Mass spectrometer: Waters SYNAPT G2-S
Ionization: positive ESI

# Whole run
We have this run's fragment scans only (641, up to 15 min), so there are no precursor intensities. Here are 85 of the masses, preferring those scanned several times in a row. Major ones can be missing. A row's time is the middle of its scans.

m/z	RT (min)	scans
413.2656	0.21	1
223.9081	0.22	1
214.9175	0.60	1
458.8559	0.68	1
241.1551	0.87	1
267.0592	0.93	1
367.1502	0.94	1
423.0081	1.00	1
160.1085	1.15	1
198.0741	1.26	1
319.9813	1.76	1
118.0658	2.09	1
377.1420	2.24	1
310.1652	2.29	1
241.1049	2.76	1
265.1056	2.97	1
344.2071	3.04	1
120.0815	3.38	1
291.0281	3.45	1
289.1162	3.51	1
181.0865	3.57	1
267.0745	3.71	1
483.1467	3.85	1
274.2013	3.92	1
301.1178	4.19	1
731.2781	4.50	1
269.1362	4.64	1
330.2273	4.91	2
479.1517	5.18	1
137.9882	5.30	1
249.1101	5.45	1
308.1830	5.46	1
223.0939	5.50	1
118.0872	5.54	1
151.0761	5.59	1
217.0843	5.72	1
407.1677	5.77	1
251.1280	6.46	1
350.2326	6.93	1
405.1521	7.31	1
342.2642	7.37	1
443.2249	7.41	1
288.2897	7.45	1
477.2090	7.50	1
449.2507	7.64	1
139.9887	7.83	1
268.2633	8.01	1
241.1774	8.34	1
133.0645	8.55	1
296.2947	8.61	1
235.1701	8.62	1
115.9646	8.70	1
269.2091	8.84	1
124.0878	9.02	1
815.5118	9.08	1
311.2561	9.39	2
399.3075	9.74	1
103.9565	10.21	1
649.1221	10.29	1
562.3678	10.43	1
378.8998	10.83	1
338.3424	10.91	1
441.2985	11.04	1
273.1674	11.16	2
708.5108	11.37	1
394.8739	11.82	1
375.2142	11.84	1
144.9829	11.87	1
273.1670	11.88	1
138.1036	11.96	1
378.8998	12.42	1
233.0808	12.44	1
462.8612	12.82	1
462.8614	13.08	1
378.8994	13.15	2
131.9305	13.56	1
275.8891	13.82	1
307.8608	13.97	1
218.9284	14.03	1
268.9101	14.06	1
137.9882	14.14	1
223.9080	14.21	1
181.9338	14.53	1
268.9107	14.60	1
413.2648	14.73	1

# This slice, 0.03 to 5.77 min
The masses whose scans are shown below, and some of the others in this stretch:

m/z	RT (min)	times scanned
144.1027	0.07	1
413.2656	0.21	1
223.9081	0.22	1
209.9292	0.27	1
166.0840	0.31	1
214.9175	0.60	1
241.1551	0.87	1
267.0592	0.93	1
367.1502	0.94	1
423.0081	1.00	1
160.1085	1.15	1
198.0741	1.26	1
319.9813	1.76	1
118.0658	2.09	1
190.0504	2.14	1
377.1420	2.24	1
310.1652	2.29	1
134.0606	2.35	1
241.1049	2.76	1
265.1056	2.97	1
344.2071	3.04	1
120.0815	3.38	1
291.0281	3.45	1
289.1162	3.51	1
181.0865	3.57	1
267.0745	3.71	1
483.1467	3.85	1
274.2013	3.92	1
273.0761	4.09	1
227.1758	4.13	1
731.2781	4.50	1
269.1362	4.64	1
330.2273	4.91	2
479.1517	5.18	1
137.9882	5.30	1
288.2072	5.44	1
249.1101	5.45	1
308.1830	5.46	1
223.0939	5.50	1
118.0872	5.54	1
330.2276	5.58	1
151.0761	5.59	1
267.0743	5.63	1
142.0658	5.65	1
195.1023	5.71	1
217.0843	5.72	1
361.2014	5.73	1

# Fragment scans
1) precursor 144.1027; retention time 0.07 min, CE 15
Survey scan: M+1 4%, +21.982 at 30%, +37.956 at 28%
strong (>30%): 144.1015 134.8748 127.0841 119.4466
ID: Best ion formula, uncertain: C7H14NO2+. This scan alone may not settle the call. Some main peaks are unassigned, so the spectrum may be mixed.

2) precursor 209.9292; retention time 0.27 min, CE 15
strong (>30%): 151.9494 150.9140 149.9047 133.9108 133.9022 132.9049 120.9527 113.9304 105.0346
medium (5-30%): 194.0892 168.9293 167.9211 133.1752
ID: Reads as inorganic or metal-containing ion. This scan alone may not settle the call. Estimated probability 0.78. The spectrum may be mixed.

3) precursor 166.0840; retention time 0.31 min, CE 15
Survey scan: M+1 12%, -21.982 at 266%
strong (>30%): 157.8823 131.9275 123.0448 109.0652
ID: Best ion formula, uncertain: C7H13NNaO2+. Another ion of the same compound would help confirm this. Some main peaks are unassigned, so the spectrum may be mixed.

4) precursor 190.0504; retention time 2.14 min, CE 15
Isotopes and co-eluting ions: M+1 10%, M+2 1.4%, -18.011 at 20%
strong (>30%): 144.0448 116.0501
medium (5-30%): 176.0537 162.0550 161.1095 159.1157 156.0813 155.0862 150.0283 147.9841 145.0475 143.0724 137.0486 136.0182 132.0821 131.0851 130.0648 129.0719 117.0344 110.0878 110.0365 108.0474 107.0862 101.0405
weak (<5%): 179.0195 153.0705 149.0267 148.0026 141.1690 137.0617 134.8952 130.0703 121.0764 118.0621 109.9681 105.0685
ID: Composition C10H8NO3+; not identified further. Estimated probability 0.99.
Peak formulas, by exact mass:
  116.0501 = C8H6N+ (C2H2O3 lost)
  117.0344 = C8H5O+ (C2H3NO2 lost)
  144.0448 = C9H6NO+ (CH2O2 lost)
  162.0550 = C9H8NO2+ (CO lost)
Candidates for C10H7NO3 [M+H]+, with the chance of each:
  3-Indoleglyoxylic acid, O=C(O)C(=O)c1c[nH]c2ccccc12 (0.09)
  Kynurenic acid, O=C(O)c1cc(=O)c2ccccc2[nH]1 (0.06)
  8-hydroxy-2-quinolinecarboxylic acid, O=C(O)c1ccc2cccc(O)c2n1 (0.03)
  none of these (0.82)

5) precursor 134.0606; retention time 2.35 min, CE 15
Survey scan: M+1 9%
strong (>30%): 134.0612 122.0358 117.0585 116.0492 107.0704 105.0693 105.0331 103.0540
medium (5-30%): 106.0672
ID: Composition C8H8NO+; not identified further. Estimated probability 0.94.
Peak formulas, by exact mass:
  105.0331 = C7H5O+ (CH3N lost)
  116.0492 = C8H6N+ (H2O lost)
  134.0612 = precursor
Candidates for C8H7NO [M+H]+, with the chance of each:
  2H-1,2-benzoxazine, C1=Cc2ccccc2ON1 (0.13)
  OC1C=CC2=NC=CC2=C1 (in silico) (0.06)
  6-Hydroxyindole, Oc1ccc2cc[nH]c2c1 (0.03)
  none of these (0.78)

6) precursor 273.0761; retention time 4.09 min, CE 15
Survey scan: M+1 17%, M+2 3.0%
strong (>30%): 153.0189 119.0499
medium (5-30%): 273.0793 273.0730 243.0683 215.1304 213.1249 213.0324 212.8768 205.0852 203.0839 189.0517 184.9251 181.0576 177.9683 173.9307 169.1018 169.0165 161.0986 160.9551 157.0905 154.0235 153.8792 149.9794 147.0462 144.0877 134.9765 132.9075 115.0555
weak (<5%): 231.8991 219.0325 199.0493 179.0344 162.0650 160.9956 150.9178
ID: Composition C15H13O5+; not identified further. Estimated probability 0.99.
Peak formulas, by exact mass:
  115.0555 = C9H7+
  119.0499 = C8H7O+
  153.0189 = C7H5O4+
  179.0344 = C9H7O4+ (C6H6O lost)
  273.0730 = precursor

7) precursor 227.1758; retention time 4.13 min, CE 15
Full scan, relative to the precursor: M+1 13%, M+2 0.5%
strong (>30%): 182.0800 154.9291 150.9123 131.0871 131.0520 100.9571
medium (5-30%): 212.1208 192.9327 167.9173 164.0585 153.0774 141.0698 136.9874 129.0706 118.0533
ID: Unassigned.

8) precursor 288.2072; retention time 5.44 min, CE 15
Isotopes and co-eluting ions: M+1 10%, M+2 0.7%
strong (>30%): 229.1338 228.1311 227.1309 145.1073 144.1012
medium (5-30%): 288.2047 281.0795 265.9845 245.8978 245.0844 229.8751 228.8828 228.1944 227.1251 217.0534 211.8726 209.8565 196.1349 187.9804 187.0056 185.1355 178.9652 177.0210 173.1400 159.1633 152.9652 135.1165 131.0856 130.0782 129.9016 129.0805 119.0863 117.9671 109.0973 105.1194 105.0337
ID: Losses from the precursor: C5H7NO3 to 159.1633. Fragments with one fitting formula: 131.0856 C10H11+, 119.0863 C9H11+.

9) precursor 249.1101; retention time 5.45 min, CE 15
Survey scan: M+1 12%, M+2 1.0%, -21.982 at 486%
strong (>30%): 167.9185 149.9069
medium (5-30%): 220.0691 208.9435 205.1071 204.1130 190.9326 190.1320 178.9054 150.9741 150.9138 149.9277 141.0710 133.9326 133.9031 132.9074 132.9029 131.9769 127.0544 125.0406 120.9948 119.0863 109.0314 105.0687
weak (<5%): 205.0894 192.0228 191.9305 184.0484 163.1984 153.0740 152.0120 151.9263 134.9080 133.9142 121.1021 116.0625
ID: Fragments with one fitting formula: 127.0544 C10H7+, 119.0863 C9H11+.

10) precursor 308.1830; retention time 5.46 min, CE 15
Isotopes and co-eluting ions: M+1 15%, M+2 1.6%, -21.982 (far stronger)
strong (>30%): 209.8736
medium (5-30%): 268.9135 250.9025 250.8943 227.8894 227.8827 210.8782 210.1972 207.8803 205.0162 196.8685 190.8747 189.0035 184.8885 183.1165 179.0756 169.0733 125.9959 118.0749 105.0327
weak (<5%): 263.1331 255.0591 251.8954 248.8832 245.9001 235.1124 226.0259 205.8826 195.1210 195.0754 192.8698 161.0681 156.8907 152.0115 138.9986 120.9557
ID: Best ion formula, uncertain: C15H27NNaO4+. Another ion of the same compound would help confirm this. Some main peaks are unassigned, so the spectrum may be mixed.

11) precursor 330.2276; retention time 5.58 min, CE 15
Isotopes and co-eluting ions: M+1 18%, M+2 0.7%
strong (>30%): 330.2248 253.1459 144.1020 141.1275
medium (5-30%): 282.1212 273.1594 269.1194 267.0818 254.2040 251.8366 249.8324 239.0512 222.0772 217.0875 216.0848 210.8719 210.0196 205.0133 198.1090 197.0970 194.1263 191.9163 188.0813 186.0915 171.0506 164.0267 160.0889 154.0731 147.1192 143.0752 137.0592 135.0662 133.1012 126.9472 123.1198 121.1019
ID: Best ion formula, uncertain: C17H32NO5+.

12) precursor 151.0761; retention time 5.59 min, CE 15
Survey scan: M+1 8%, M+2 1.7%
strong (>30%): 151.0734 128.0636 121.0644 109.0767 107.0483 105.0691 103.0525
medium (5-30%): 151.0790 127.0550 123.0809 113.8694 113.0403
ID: Tentatively p-Coumaryl alcohol, OCC=Cc1ccc(O)cc1 (C9H10O2, [M+H]+).

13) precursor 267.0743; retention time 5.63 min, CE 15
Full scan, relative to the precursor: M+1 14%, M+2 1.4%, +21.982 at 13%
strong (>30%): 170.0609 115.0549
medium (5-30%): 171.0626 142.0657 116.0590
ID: Best ion formula, uncertain: C13H12N2NaO3+. Estimated probability 0.78.
Peak formulas, by exact mass:
  115.0549 = C9H7+
  142.0657 = C10H8N+
  170.0609 = C11H8NO+ (C2H4NNaO2 lost)
Candidates for C13H12N2O3 [M+Na]+, with the chance of each:
  2-[3-(1H-indol-2-yl)prop-2-enoylamino]acetic acid, O=C(O)CNC(=O)C=Cc1cc2ccccc2[nH]1 (0.15)
  Indolyl-3-acryloylglycine, O=C(O)CNC(=O)C=Cc1c[nH]c2ccccc12 (0.05)
  none of these (0.80)

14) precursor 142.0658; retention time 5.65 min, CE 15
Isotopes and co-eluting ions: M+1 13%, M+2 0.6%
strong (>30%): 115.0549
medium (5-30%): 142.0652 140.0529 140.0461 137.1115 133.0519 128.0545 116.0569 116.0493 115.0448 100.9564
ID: Composition C10H8N+; not identified further. This scan alone may not settle the call. Some main peaks are unassigned, so the spectrum may be mixed.

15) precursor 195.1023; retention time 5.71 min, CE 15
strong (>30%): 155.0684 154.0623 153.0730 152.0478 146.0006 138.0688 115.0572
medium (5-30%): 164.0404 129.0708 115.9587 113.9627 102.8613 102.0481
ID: Composition C11H15O3+; not identified further. This scan alone may not settle the call. Some main peaks are unassigned, so the spectrum may be mixed. The spectrum may be mixed.

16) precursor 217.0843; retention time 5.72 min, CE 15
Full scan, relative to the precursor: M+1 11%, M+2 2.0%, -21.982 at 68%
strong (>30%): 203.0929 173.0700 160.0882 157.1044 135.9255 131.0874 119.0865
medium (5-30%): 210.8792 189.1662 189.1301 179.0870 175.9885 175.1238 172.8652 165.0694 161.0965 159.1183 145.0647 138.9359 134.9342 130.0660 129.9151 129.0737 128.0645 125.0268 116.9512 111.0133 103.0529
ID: Composition C11H14NaO3+; not identified further. Another ion of the same compound would help confirm this. Some main peaks are unassigned, so the spectrum may be mixed.

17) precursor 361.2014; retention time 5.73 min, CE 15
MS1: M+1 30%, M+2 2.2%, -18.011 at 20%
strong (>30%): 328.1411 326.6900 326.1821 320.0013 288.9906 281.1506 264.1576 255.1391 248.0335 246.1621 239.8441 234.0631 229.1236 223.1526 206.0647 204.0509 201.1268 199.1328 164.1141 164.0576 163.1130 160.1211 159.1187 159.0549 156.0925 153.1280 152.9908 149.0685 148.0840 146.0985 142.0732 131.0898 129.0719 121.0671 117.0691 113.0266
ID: Best ion formula, uncertain: C21H29O5+. Some main peaks are unassigned, so the spectrum may be mixed.

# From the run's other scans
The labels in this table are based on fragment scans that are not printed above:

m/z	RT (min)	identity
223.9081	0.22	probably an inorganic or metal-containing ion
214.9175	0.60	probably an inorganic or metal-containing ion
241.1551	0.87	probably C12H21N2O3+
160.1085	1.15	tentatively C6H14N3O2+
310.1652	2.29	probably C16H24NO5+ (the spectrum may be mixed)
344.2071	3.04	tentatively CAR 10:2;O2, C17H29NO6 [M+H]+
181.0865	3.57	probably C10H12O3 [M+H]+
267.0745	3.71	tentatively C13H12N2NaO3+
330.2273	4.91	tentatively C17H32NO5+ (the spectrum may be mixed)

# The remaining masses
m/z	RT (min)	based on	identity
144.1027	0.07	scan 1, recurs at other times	tentatively C7H14NO2+ (the spectrum may be mixed) (perhaps background, or a peak's tail)
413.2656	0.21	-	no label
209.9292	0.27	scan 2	probably an inorganic or metal-containing ion
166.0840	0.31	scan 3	tentatively C7H13NNaO2+ (the spectrum may be mixed)
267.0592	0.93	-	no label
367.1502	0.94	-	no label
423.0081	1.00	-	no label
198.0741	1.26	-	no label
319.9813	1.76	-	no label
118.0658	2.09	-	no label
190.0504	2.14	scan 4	C10H8NO3+
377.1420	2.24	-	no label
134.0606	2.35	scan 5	C8H8NO+
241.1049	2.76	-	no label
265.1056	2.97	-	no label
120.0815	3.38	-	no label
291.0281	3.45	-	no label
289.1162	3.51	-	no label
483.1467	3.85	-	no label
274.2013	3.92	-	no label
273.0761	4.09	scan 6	C15H13O5+
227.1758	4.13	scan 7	no label
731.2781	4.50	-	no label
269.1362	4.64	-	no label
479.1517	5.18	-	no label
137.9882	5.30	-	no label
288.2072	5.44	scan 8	no label
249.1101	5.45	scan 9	no label
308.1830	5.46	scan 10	tentatively C15H27NNaO4+ (the spectrum may be mixed)
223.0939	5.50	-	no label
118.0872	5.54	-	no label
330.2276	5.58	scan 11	tentatively C17H32NO5+
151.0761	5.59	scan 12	tentatively p-Coumaryl alcohol, C9H10O2 [M+H]+
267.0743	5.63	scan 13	tentatively C13H12N2NaO3+
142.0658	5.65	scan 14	probably C10H8N+ (the spectrum may be mixed)
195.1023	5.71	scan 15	probably C11H15O3+ (the spectrum may be mixed)
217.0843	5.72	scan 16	probably C11H14NaO3+ (the spectrum may be mixed)
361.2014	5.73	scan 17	tentatively C21H29O5+ (the spectrum may be mixed)